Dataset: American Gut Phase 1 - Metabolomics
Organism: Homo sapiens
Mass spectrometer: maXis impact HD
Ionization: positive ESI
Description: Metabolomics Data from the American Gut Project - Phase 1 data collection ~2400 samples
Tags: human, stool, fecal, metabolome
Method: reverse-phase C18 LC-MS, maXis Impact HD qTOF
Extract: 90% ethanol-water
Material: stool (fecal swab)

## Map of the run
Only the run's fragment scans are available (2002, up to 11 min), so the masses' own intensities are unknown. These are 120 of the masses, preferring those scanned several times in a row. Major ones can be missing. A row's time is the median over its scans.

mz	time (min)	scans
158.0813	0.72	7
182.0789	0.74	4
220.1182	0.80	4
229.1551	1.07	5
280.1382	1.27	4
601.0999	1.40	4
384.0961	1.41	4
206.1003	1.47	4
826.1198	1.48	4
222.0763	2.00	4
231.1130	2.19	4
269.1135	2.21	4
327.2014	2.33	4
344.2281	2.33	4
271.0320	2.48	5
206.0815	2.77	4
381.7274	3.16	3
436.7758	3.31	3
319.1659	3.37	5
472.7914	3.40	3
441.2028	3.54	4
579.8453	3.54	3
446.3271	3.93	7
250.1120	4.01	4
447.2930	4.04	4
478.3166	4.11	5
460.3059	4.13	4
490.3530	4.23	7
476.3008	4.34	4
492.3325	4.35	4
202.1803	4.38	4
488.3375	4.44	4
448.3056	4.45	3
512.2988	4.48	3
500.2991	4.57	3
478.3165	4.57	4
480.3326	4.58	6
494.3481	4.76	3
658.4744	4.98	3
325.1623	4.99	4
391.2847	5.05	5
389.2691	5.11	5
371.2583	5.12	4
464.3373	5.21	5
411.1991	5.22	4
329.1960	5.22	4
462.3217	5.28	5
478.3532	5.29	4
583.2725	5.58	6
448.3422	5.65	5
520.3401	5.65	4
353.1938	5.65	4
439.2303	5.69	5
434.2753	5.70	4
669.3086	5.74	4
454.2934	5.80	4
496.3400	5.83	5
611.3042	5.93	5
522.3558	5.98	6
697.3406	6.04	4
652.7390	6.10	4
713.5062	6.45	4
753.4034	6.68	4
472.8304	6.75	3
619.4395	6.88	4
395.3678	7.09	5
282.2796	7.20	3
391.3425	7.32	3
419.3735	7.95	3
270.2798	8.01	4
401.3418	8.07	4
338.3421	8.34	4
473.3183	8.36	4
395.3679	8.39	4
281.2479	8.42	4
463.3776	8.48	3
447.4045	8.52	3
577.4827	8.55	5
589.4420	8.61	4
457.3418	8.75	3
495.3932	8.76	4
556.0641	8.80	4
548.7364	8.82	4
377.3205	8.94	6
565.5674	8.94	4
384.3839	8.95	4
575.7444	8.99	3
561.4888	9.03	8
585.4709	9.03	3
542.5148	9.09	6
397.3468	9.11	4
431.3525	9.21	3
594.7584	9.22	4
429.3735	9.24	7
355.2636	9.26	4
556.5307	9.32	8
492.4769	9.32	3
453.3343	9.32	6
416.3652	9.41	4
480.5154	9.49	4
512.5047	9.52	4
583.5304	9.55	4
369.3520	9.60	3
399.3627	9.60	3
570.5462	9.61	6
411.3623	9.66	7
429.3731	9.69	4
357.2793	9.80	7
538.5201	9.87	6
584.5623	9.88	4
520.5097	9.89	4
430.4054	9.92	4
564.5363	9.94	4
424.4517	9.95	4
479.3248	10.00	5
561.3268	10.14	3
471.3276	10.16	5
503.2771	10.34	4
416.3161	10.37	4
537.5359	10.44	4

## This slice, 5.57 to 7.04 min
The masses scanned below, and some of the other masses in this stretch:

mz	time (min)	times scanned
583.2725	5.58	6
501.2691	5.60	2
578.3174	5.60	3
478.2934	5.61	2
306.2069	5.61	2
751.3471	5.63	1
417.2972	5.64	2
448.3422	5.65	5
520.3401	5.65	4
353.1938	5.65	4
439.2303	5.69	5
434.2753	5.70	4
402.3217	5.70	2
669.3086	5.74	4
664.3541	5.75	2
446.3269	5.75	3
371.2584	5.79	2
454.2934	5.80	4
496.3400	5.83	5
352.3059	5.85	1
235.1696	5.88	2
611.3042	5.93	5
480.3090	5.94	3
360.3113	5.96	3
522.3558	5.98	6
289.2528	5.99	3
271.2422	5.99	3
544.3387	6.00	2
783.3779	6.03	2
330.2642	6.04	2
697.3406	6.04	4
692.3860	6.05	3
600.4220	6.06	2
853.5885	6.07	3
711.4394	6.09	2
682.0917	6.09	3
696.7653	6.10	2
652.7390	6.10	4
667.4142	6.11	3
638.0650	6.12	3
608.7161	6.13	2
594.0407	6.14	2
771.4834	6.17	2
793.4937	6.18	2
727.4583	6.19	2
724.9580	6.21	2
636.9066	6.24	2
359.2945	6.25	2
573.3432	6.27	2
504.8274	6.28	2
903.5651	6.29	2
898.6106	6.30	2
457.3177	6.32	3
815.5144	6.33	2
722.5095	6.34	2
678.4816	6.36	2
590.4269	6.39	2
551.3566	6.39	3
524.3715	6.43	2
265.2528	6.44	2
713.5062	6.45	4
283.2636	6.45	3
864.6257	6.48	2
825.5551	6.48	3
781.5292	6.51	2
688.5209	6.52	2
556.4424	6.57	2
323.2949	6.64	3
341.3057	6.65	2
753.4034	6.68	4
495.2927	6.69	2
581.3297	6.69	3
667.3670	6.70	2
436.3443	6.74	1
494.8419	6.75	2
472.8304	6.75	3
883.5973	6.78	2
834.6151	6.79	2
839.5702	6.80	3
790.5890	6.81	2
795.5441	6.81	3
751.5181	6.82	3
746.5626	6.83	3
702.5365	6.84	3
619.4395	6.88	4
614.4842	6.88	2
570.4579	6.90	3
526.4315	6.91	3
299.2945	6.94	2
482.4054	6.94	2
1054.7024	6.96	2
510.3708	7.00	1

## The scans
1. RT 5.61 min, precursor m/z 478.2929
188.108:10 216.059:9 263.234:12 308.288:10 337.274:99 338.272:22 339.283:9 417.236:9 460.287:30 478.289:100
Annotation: lysophosphatidylethanolamine; LPE 18:2; C23H44NO7P; [M+H]+. Double-bond position and branching are not determined.
Peaks:
- m/z 337.274 C21H37O3+ (C2H8NO4P lost)
- m/z 478.289 C23H45NO7P+ precursor

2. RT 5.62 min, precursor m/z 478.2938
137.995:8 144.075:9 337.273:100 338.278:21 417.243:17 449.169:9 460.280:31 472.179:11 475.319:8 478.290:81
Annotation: Lipid: LPE 18:2 (C23H44NO7P, [M+H]+). The chain is known only by its carbons and double bonds.
Peaks:
- m/z 137.995 C2H5NO4P+
- m/z 337.273 C21H37O3+ (C2H8NO4P lost)
- m/z 460.280 C23H43NO6P+ (H2O lost)
- m/z 478.290 C23H45NO7P+ precursor

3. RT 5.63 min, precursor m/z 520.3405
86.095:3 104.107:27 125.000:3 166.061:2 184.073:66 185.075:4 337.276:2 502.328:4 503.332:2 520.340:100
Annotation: Fragments are those of a lysophosphatidylcholine. Mass fits LPC 18:2, C26H50NO7P, as [M+H]+. The chain is known only by its carbons and double bonds.
Peaks:
- m/z 104.107 C5H14NO+
- m/z 125.000 C2H6O4P+
- m/z 184.073 C5H15NO4P+
- m/z 502.328 C26H49NO6P+ (H2O lost)
- m/z 520.340 C26H51NO7P+ precursor

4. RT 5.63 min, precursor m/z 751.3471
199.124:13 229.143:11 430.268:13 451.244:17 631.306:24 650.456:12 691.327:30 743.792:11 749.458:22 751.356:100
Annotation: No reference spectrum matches. No confident formula. Neutral losses: C2H4O2 to 691.327.

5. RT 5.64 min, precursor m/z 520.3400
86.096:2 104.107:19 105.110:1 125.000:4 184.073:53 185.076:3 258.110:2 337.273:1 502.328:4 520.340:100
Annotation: Fragments are those of a lysophosphatidylcholine. Mass fits LPC 18:2, C26H50NO7P, as [M+H]+. The chain is known only by its carbons and double bonds.
Peaks:
- m/z 86.096 C5H12N+
- m/z 104.107 C5H14NO+
- m/z 125.000 C2H6O4P+
- m/z 184.073 C5H15NO4P+
- m/z 502.328 C26H49NO6P+ (H2O lost)
- m/z 520.340 C26H51NO7P+ precursor

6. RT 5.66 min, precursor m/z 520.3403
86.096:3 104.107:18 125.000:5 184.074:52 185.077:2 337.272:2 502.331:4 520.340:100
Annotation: Fragments are those of a lysophosphatidylcholine. Mass fits LPC 18:2, C26H50NO7P, as [M+H]+. The chain is known only by its carbons and double bonds.
Peaks:
- m/z 86.096 C5H12N+
- m/z 104.107 C5H14NO+
- m/z 125.000 C2H6O4P+
- m/z 184.074 C5H15NO4P+
- m/z 520.340 C26H51NO7P+ precursor

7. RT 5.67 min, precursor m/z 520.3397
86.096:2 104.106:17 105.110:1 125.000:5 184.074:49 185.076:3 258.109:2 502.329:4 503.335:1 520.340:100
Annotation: LPC 18:2, C26H50NO7P, [M+H]+; lysophosphatidylcholine by its class-specific fragments.
Peaks:
- m/z 86.096 C5H12N+
- m/z 104.106 C5H14NO+
- m/z 125.000 C2H6O4P+
- m/z 184.074 C5H15NO4P+
- m/z 502.329 C26H49NO6P+ (H2O lost)
- m/z 520.340 C26H51NO7P+ precursor

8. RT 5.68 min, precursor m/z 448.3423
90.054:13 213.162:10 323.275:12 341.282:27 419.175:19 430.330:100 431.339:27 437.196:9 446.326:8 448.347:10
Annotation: Ion formula C27H46NO4+; adduct and structure open. Class: Steroids and steroid derivatives.
Peaks:
- m/z 430.330 C27H44NO3+ (H2O lost)
- m/z 431.339 C27H45NO3+•
- m/z 448.347 C27H46NO4+ precursor

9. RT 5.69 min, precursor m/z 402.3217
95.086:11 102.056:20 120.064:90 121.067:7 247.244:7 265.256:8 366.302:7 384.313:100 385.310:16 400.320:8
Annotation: Likely formula C22H43NO5 ([M+H]+, ion C22H44NO5+). A better scan would help confirm this.
Peaks:
- m/z 95.086 C7H11+
- m/z 102.056 C4H8NO2+
- m/z 120.064 C4H10NO3+

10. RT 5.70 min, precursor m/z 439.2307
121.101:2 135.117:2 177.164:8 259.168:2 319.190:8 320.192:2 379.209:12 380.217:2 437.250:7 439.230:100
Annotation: Likely formula C21H36O8 ([M+Na]+, ion C21H36NaO8+). Class: Carboxylic acids and derivatives.
Peaks:
- m/z 121.101 C9H13+
- m/z 135.117 C10H15+
- m/z 177.164 C13H21+
- m/z 319.190 C19H27O4+
- m/z 379.209 C19H32NaO6+ (C2H4O2 lost)
- m/z 439.230 C21H36NaO8+ precursor

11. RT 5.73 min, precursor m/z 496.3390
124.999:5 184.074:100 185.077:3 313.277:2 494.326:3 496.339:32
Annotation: Ion formula C24H51NO7P+; adduct and structure open. Class: Glycerophospholipids.
Peaks:
- m/z 124.999 C2H6O4P+
- m/z 184.074 C5H15NO4P+
- m/z 496.339 C24H51NO7P+ precursor

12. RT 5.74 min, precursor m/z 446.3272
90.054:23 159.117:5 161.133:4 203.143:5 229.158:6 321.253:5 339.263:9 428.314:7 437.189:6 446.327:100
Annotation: Ion formula C27H44NO4+; adduct and structure open. Class: Steroids and steroid derivatives.
Peaks:
- m/z 90.054 C3H8NO2+
- m/z 159.117 C12H15+
- m/z 203.143 C14H19O+
- m/z 229.158 C16H21O+
- m/z 428.314 C27H42NO3+ (H2O lost)
- m/z 446.327 C27H44NO4+ precursor

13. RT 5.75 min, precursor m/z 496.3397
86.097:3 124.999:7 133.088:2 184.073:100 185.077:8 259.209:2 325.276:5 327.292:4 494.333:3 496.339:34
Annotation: Ion formula C24H51NO7P+; adduct and structure open. Class: Glycerophospholipids.
Peaks:
- m/z 124.999 C2H6O4P+
- m/z 184.073 C5H15NO4P+

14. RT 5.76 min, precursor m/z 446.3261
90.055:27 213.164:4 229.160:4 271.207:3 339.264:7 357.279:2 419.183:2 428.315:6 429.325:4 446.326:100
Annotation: Ion formula C27H44NO4+; adduct and structure open. Class: Steroids and steroid derivatives.
Peaks:
- m/z 90.055 C3H8NO2+
- m/z 213.164 C16H21+
- m/z 357.279 C24H37O2+ (C3H7NO2 lost)
- m/z 428.315 C27H42NO3+ (H2O lost)
- m/z 429.325 C27H43NO3+•
- m/z 446.326 C27H44NO4+ precursor

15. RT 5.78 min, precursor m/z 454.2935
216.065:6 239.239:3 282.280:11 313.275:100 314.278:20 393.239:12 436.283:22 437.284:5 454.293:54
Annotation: Fragments are those of a lysophosphatidylethanolamine. Mass fits LPE 16:0, C21H44NO7P, as [M+H]+. The spectrum gives chain length, not branching or attachment site.
Peaks:
- m/z 393.239 C19H38O6P+ (C2H7NO lost)
- m/z 436.283 C21H43NO6P+ (H2O lost)
- m/z 454.293 C21H45NO7P+ precursor

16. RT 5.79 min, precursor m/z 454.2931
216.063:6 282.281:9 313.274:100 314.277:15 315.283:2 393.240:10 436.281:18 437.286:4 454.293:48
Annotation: Fragments are those of a lysophosphatidylethanolamine. Mass fits LPE 16:0, C21H44NO7P, as [M+H]+.
Peaks:
- m/z 216.063 C5H15NO6P+
- m/z 313.274 C19H37O3+ (C2H8NO4P lost)
- m/z 393.240 C19H38O6P+ (C2H7NO lost)
- m/z 436.281 C21H43NO6P+ (H2O lost)
- m/z 454.293 C21H45NO7P+ precursor

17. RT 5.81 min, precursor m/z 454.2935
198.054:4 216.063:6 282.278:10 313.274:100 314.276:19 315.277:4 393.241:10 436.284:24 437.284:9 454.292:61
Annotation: LPE 16:0, C21H44NO7P, [M+H]+; lysophosphatidylethanolamine by its class-specific fragments.
Peaks:
- m/z 216.063 C5H15NO6P+
- m/z 282.278 C18H36NO+ (C3H9O6P lost)
- m/z 313.274 C19H37O3+ (C2H8NO4P lost)
- m/z 393.241 C19H38O6P+ (C2H7NO lost)
- m/z 454.292 C21H45NO7P+ precursor

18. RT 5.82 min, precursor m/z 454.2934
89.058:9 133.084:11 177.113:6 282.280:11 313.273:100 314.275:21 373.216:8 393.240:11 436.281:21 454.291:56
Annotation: [M+H]+ of LPE 16:0, C21H44NO7P (rule-based lipid annotation).
Peaks:
- m/z 313.273 C19H37O3+ (C2H8NO4P lost)
- m/z 393.240 C19H38O6P+ (C2H7NO lost)
- m/z 436.281 C21H43NO6P+ (H2O lost)
- m/z 454.291 C21H45NO7P+ precursor

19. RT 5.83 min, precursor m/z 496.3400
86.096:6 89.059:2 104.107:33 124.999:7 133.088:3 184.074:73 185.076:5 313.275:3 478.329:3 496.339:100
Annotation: [M+H]+ of LPC 16:0, C24H50NO7P (rule-based lipid annotation). Branching and the place of the chain on the backbone are not determined.
Peaks:
- m/z 86.096 C5H12N+
- m/z 104.107 C5H14NO+
- m/z 124.999 C2H6O4P+
- m/z 184.074 C5H15NO4P+
- m/z 478.329 C24H49NO6P+ (H2O lost)
- m/z 496.339 C24H51NO7P+ precursor

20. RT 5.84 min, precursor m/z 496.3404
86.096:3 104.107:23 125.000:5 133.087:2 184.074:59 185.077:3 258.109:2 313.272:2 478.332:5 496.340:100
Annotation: lysophosphatidylcholine; LPC 16:0; C24H50NO7P; [M+H]+. Branching and the place of the chain on the backbone are not determined.
Peaks:
- m/z 86.096 C5H12N+
- m/z 104.107 C5H14NO+
- m/z 125.000 C2H6O4P+
- m/z 184.074 C5H15NO4P+
- m/z 496.340 C24H51NO7P+ precursor

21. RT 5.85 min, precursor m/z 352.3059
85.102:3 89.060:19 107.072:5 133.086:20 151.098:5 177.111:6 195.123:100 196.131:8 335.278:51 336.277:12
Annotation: Likely formula C18H38O5 ([M+NH4]+, ion C18H42NO5+). Class: Organooxygen compounds.
Ranked candidates for C18H38O5 [M+NH4]+:
- 0.49 2-[2-[2-(2-decoxyethoxy)ethoxy]ethoxy]ethanol, CCCCCCCCCCOCCOCCOCCOCCO
- 0.06 2-[2-[2-[2-(2-methylnonoxy)ethoxy]ethoxy]ethoxy]ethanol, CCCCCCCC(C)COCCOCCOCCOCCO
- 0.06 2-[2-[2-[2-(8-methylnonoxy)ethoxy]ethoxy]ethoxy]ethanol, CC(C)CCCCCCCOCCOCCOCCOCCO
- 0.04 2-[2-[2-[2-(2-propylheptoxy)ethoxy]ethoxy]ethoxy]ethanol, CCCCCC(CCC)COCCOCCOCCOCCO
- 0.35 not listed
Peaks:
- m/z 195.123 C8H19O5+ (C10H23N lost)
- m/z 335.278 C18H39O5+ (NH3 lost)

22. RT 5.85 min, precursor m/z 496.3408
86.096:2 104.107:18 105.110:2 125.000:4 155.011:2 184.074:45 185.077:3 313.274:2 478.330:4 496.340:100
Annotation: LPC 16:0, C24H50NO7P, [M+H]+; lysophosphatidylcholine by its class-specific fragments.
Peaks:
- m/z 86.096 C5H12N+
- m/z 104.107 C5H14NO+
- m/z 125.000 C2H6O4P+
- m/z 184.074 C5H15NO4P+
- m/z 313.274 C19H37O3+ (C5H14NO4P lost)
- m/z 478.330 C24H49NO6P+ (H2O lost)
- m/z 496.340 C24H51NO7P+ precursor

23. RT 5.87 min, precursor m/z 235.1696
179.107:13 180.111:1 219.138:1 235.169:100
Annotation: Best structure, with high confidence: 3,5-Ditert-butyl-4-hydroxybenzaldehyde, CC(C)(C)c1cc(C=O)cc(C(C)(C)C)c1O (C15H22O2, [M+H]+).
Ranked candidates for C15H22O2 [M+H]+:
- 0.91 3,5-Ditert-butyl-4-hydroxybenzaldehyde, CC(C)(C)c1cc(C=O)cc(C(C)(C)C)c1O
- 0.05 3,5-Di-tert-butylsalicylaldehyde, CC(C)(C)c1cc(C=O)c(O)c(C(C)(C)C)c1
- 0.04 not listed
Peaks:
- m/z 179.107 C11H15O2+ from *c1cc(C=O)cc(C(C)(C)C)c1O
- m/z 219.138 C14H19O2+ (CH4 lost)
- m/z 235.169 C15H23O2+ precursor

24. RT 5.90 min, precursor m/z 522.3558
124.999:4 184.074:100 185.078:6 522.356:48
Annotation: Ion formula C26H53NO7P+; adduct and structure open. Class: Glycerophospholipids.
Peaks:
- m/z 124.999 C2H6O4P+
- m/z 184.074 C5H15NO4P+
- m/z 522.356 C26H53NO7P+ precursor

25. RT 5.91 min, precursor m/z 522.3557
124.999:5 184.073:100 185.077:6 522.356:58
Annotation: Ion formula C26H53NO7P+; adduct and structure open. Class: Glycerophospholipids.
Peaks:
- m/z 124.999 C2H6O4P+
- m/z 184.073 C5H15NO4P+
- m/z 522.356 C26H53NO7P+ precursor

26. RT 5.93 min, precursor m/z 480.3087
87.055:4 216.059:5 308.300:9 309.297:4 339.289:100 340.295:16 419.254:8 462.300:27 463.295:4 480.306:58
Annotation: Level 3: LPE 18:1 | C23H46NO7P | [M+H]+.
Peaks:
- m/z 339.289 C21H39O3+ (C2H8NO4P lost)
- m/z 419.254 C21H40O6P+ (C2H7NO lost)
- m/z 480.306 C23H47NO7P+ precursor

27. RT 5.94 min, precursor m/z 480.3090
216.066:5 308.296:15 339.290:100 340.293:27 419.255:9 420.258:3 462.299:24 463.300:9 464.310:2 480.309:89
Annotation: LPE 18:1, C23H46NO7P, [M+H]+; lysophosphatidylethanolamine by its class-specific fragments. The chain is known only by its carbons and double bonds.
Peaks:
- m/z 339.290 C21H39O3+ (C2H8NO4P lost)
- m/z 419.255 C21H40O6P+ (C2H7NO lost)
- m/z 462.299 C23H45NO6P+ (H2O lost)
- m/z 480.309 C23H47NO7P+ precursor

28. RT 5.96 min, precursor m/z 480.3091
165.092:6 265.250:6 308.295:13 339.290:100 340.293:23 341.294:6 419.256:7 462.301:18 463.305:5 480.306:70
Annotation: LPE 18:1, C23H46NO7P, [M+H]+; lysophosphatidylethanolamine by its class-specific fragments.
Peaks:
- m/z 165.092 C10H13O2+
- m/z 308.295 C20H38NO+ (C3H9O6P lost)
- m/z 339.290 C21H39O3+ (C2H8NO4P lost)
- m/z 419.256 C21H40O6P+ (C2H7NO lost)
- m/z 480.306 C23H47NO7P+ precursor

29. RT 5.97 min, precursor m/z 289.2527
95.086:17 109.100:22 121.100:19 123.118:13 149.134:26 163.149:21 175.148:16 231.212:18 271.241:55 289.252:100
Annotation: Ion formula C20H33O+; adduct and structure open.
Peaks:
- m/z 95.086 C7H11+ (C13H22O lost)
- m/z 109.100 C8H13+ (C12H20O lost)
- m/z 121.100 C9H13+ (C11H20O lost)
- m/z 123.118 C9H15+ (C11H18O lost)
- m/z 175.148 C13H19+ (C7H14O lost)
- m/z 271.241 C20H31+ (H2O lost)
- m/z 289.252 C20H33O+ precursor

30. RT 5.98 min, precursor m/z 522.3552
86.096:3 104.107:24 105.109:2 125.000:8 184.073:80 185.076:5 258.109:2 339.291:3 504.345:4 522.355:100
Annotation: lysophosphatidylcholine; LPC 18:1; C26H52NO7P; [M+H]+. The chain is known only by its carbons and double bonds.
Peaks:
- m/z 86.096 C5H12N+
- m/z 104.107 C5H14NO+
- m/z 125.000 C2H6O4P+
- m/z 184.073 C5H15NO4P+
- m/z 504.345 C26H51NO6P+ (H2O lost)
- m/z 522.355 C26H53NO7P+ precursor

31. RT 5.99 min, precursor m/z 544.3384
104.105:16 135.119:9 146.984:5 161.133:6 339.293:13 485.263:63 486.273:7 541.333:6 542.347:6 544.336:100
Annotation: Elutes with scan 30, and together they fit one molecule, C26H52NO7P, as [M+H]+ there and [M+Na]+ here. Tentatively the lipid LPC 18:1 (C26H52NO7P, [M+Na]+).
Peaks:
- m/z 146.984 C4H4O4P+
- m/z 485.263 C23H43NaO7P+ (C3H9N lost)
- m/z 544.336 C26H52NNaO7P+ precursor

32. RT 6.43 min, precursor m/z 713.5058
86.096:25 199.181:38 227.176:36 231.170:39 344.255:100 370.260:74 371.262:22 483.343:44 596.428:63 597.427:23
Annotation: Likely formula C37H68N4O9 ([M+H]+, ion C37H69N4O9+).
Peaks:
- m/z 86.096 C5H12N+
- m/z 199.181 C11H23N2O+
- m/z 231.170 C11H23N2O3+
- m/z 344.255 C17H34N3O4+
- m/z 370.260 C23H34N2O2+•
- m/z 483.343 C26H47N2O6+
- m/z 597.427 C36H57N2O5+

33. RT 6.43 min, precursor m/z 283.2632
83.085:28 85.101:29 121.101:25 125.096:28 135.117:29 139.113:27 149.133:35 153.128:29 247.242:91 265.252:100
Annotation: Ion formula C18H35O2+; adduct and structure open.
Peaks:
- m/z 83.085 C6H11+
- m/z 85.101 C6H13+ (C12H22O2 lost)
- m/z 121.101 C9H13+
- m/z 125.096 C8H13O+ (C10H22O lost)
- m/z 135.117 C10H15+
- m/z 139.113 C9H15O+ (C9H20O lost)
- m/z 149.133 C11H17+
- m/z 153.128 C10H17O+ (C8H18O lost)
- m/z 247.242 C18H31+ (2 H2O lost)
- m/z 265.252 C18H33O+ (H2O lost)

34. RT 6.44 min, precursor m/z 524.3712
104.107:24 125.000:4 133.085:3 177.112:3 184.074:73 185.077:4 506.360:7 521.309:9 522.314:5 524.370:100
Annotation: Fragments are those of a lysophosphatidylcholine. Mass fits LPC 18:0, C26H54NO7P, as [M+H]+. The spectrum gives chain length, not branching or attachment site.
Peaks:
- m/z 104.107 C5H14NO+
- m/z 125.000 C2H6O4P+
- m/z 184.074 C5H15NO4P+
- m/z 506.360 C26H53NO6P+ (H2O lost)
- m/z 524.370 C26H55NO7P+ precursor

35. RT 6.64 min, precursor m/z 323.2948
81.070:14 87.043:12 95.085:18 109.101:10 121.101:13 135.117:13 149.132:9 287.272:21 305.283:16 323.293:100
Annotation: Ion formula C21H39O2+; adduct and structure open.
Peaks:
- m/z 81.070 C6H9+
- m/z 87.043 C4H7O2+
- m/z 95.085 C7H11+
- m/z 109.101 C8H13+
- m/z 121.101 C9H13+
- m/z 135.117 C10H15+ (C11H24O2 lost)
- m/z 149.132 C11H17+ (C10H22O2 lost)
- m/z 287.272 C21H35+ (2 H2O lost)
- m/z 305.283 C21H37O+ (H2O lost)
- m/z 323.293 C21H39O2+ precursor

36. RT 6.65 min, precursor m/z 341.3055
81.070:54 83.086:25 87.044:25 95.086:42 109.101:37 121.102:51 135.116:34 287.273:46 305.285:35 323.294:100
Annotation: Likely formula C21H40O3 ([M+H]+, ion C21H41O3+).
Ranked candidates for C21H40O3 [M+H]+:
- 0.27 henicosa-12,15-diene-1,2,4-triol, CCCCCC=CCC=CCCCCCCCC(O)CC(O)CO
- 0.05 henicosa-12,15-diene-1,2,3-triol, CCCCCC=CCC=CCCCCCCCCC(O)C(O)CO
- 0.68 not listed
Peaks:
- m/z 81.070 C6H9+
- m/z 83.086 C6H11+
- m/z 87.044 C4H7O2+
- m/z 95.086 C7H11+
- m/z 109.101 C8H13+
- m/z 121.102 C9H13+
- m/z 135.116 C10H15+
- m/z 287.273 C21H35+ (3 H2O lost)
- m/z 323.294 C21H39O2+ (H2O lost)

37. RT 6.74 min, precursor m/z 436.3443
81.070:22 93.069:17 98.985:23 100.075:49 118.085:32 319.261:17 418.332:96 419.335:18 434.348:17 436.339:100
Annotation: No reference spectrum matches. No confident formula. Fragments with one fitting formula: 93.069 C7H9+, 81.070 C6H9+.

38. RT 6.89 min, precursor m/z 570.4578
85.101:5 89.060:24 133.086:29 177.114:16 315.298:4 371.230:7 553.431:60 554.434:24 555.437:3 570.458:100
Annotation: Ion formula C29H64NO9+; adduct and structure open. Class: Organooxygen compounds.
Peaks:
- m/z 85.101 C6H13+
- m/z 89.060 C4H9O2+
- m/z 133.086 C6H13O3+
- m/z 177.114 C11H15NO+•
- m/z 553.431 C29H61O9+ (NH3 lost)
- m/z 570.458 C29H64NO9+ precursor

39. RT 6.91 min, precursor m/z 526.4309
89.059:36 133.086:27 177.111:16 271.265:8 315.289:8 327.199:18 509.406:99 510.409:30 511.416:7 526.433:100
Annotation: Likely formula C27H56O8 ([M+NH4]+, ion C27H60NO8+). Class: Organooxygen compounds.
Ranked candidates for C27H56O8 [M+NH4]+:
- 0.23 CCCCCCCCCCCCCOCCOCCOCCOCCOCCOCCOCCO
- 0.16 CC(C)CCCCCCCCCCOCCOCCOCCOCCOCCOCCOCCO
- 0.61 not listed
Peaks:
- m/z 509.406 C27H57O8+ (NH3 lost)
- m/z 526.433 C27H60NO8+ precursor

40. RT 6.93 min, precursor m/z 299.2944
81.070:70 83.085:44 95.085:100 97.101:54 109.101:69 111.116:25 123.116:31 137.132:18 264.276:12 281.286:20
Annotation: Ion formula C19H39O2+; adduct and structure open.
Peaks:
- m/z 81.070 C6H9+
- m/z 83.085 C6H11+
- m/z 95.085 C7H11+
- m/z 97.101 C7H13+
- m/z 109.101 C8H13+
- m/z 123.116 C9H15+
- m/z 137.132 C10H17+

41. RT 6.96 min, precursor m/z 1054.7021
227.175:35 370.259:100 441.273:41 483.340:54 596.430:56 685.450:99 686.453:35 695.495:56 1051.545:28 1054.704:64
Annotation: Likely formula C53H95N7O14 ([M+H]+, ion C53H96N7O14+). Class: Carboxylic acids and derivatives.
Ranked candidates for C53H95N7O14 [M+H]+:
- 0.10 Gageostatin B, CCC(C)CC(C)CCCCCC(O)CC(=O)NC(CCC(=O)O)C(=O)NC(CC(C)C)C(=O)NC(CC(C)C)C(=O)NC(C(=O)NC(CC(=O)O)C(=O)NC(CC(C)C)C(=O)NC(CC(C)C)C(=O)O)C(C)C
- 0.09 CCC(C)CCCCCCCCC(O)CC(=O)NC(CCC(=O)O)C(=O)NC(CC(C)C)C(=O)NC(CC(C)C)C(=O)NC(C(=O)NC(CC(=O)O)C(=O)NC(CC(C)C)C(=O)NC(CC(C)C)C(=O)O)C(C)C
- 0.08 CC(C)CCCCCCCCCC(O)CC(=O)NC(CCC(=O)O)C(=O)NC(CC(C)C)C(=O)NC(CC(C)C)C(=O)NC(C(=O)NC(CC(=O)O)C(=O)NC(CC(C)C)C(=O)NC(CC(C)C)C(=O)O)C(C)C
- 0.73 not listed
Peaks:
- m/z 227.175 C12H23N2O2+
- m/z 1054.704 C53H96N7O14+ precursor

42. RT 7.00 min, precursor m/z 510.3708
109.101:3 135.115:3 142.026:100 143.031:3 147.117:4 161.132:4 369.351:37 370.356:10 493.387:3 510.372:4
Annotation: C29H52NO4P, [M+H]+: O=P(O)(OCCN)OC1CCC2(C)C(=CCC3C2CCC2(C)C(C(C)CCCC(C)C)CCC32)C1 or an isomer (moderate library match).
Peaks:
- m/z 109.101 C8H13+
- m/z 142.026 C2H9NO4P+
- m/z 147.117 C11H15+
- m/z 161.132 C12H17+
- m/z 369.351 C27H45+ (C2H8NO4P lost)
- m/z 510.372 C29H53NO4P+ precursor

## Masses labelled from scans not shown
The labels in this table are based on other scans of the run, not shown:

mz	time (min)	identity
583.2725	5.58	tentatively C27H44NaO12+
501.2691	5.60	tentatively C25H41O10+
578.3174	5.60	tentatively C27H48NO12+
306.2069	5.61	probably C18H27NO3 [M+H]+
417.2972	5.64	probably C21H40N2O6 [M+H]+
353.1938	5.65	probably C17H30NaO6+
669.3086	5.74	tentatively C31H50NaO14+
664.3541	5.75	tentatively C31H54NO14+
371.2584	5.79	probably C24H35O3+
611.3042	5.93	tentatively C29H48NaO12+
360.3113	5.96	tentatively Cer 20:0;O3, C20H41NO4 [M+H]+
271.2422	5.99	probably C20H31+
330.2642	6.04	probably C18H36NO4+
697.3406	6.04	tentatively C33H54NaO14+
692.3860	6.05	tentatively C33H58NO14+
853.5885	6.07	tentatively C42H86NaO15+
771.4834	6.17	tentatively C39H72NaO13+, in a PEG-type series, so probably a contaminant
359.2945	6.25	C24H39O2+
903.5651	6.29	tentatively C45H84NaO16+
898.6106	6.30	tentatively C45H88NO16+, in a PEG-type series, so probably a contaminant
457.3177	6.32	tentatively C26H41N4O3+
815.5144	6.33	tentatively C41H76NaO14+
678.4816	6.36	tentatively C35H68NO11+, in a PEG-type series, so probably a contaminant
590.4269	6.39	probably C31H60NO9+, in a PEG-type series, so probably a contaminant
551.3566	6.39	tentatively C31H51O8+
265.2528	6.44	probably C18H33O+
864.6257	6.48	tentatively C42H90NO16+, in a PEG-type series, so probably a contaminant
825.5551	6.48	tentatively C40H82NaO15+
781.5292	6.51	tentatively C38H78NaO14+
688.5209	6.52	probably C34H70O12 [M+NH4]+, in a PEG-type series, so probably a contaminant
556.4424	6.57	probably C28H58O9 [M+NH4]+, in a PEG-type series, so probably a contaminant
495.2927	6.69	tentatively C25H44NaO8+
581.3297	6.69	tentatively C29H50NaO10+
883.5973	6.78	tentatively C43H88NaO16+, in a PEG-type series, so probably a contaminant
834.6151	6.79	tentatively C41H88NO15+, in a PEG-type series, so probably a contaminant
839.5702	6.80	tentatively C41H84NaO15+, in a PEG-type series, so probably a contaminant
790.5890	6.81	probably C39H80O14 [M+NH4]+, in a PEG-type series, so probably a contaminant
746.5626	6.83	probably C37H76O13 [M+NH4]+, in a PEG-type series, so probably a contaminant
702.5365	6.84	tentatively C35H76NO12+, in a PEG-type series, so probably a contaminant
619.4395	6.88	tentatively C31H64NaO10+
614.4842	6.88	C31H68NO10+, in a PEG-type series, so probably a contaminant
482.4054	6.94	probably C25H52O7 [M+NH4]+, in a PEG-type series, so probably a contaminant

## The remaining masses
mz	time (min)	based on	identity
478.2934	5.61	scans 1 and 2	LPE 18:2, C23H44NO7P [M+H]+
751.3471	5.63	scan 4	not assigned
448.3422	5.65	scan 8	C27H46NO4+
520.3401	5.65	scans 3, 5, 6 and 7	LPC 18:2, C26H50NO7P [M+H]+
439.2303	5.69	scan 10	probably C21H36O8 [M+Na]+
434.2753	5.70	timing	probably [M+NH4]+ of the molecule that gives 439.2303 (C21H36O8)
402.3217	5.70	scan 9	probably C22H43NO5 [M+H]+
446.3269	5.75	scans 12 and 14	C27H44NO4+
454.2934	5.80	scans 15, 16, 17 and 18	LPE 16:0, C21H44NO7P [M+H]+
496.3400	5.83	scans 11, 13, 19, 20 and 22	LPC 16:0, C24H50NO7P [M+H]+
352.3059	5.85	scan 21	probably C18H38O5 [M+NH4]+
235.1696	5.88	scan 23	3,5-Ditert-butyl-4-hydroxybenzaldehyde, C15H22O2 [M+H]+, usually a lab contaminant
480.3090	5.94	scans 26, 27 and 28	LPE 18:1, C23H46NO7P [M+H]+
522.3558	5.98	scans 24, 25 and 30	LPC 18:1, C26H52NO7P [M+H]+
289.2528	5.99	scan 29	C20H33O+
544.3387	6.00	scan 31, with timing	probably [M+Na]+ of the molecule that gives 522.3558 (LPC 18:1)
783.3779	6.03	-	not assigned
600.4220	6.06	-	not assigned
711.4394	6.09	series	likely an ethoxylated polymer, one of a series 44.026 Da apart in neutral mass
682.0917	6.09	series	likely an ethoxylated polymer, one of a series 44.026 Da apart in neutral mass
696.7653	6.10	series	likely an ethoxylated polymer, one of a series 44.026 Da apart in neutral mass
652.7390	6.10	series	likely an ethoxylated polymer, one of a series 44.026 Da apart in neutral mass
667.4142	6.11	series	likely an ethoxylated polymer, one of a series 44.026 Da apart in neutral mass
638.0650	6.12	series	likely an ethoxylated polymer, one of a series 44.026 Da apart in neutral mass
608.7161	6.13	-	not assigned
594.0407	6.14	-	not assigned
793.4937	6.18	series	likely an ethoxylated polymer, one of a series 44.026 Da apart in neutral mass
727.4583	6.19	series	likely an ethoxylated polymer, one of a series 44.026 Da apart in neutral mass
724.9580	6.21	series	likely an ethoxylated polymer, one of a series 44.026 Da apart in neutral mass
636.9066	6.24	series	likely an ethoxylated polymer, one of a series 44.026 Da apart in neutral mass
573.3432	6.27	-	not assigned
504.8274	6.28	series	likely an ethoxylated polymer, one of a series 44.026 Da apart in neutral mass
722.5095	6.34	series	likely an ethoxylated polymer, one of a series 44.026 Da apart in neutral mass
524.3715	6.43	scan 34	LPC 18:0, C26H54NO7P [M+H]+
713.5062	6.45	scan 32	probably C37H68N4O9 [M+H]+
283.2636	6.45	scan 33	C18H35O2+
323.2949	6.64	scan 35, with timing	probably [M+H-H2O]+ of the molecule that gives 341.3057 (C21H40O3)
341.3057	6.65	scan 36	probably C21H40O3 [M+H]+
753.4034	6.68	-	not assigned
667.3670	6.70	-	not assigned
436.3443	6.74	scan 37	not assigned
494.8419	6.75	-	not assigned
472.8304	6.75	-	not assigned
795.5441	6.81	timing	probably [M+Na]+ of the molecule that gives 790.5890 (C39H80O14), in a PEG-type series, so probably a contaminant
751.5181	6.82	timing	probably [M+Na]+ of the molecule that gives 746.5626 (C37H76O13), in a PEG-type series, so probably a contaminant
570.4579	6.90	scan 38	C29H64NO9+, in a PEG-type series, so probably a contaminant
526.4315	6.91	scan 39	probably C27H56O8 [M+NH4]+, in a PEG-type series, so probably a contaminant
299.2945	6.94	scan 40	C19H39O2+
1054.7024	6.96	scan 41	probably C53H95N7O14 [M+H]+
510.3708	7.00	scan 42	tentatively CC(C)CCCC(C)C1CCC2C3CC=C4CC(OP(=O)(O)OCCN)CCC4(C)C3CCC12C or an isomer, C29H52NO4P [M+H]+

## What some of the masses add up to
- At 5.69 min, 2 masses probably come from one molecule, C21H36O8: 439.2303 [M+Na]+ and 434.2753 [M+NH4]+.
- At 5.98 min, 2 masses probably come from one molecule, LPC 18:1 (C26H52NO7P): 522.3558 [M+H]+ and 544.3387 [M+Na]+.
- At 6.65 min, 2 masses probably come from one molecule, C21H40O3: 341.3057 [M+H]+ and 323.2949 [M+H-H2O]+.
- At 6.81 min, 2 masses probably come from one molecule, C39H80O14, in a PEG-type series, so probably a contaminant: 790.5890 [M+NH4]+ and 795.5441 [M+Na]+.
- At 6.83 min, 2 masses probably come from one molecule, C37H76O13, in a PEG-type series, so probably a contaminant: 746.5626 [M+NH4]+ and 751.5181 [M+Na]+.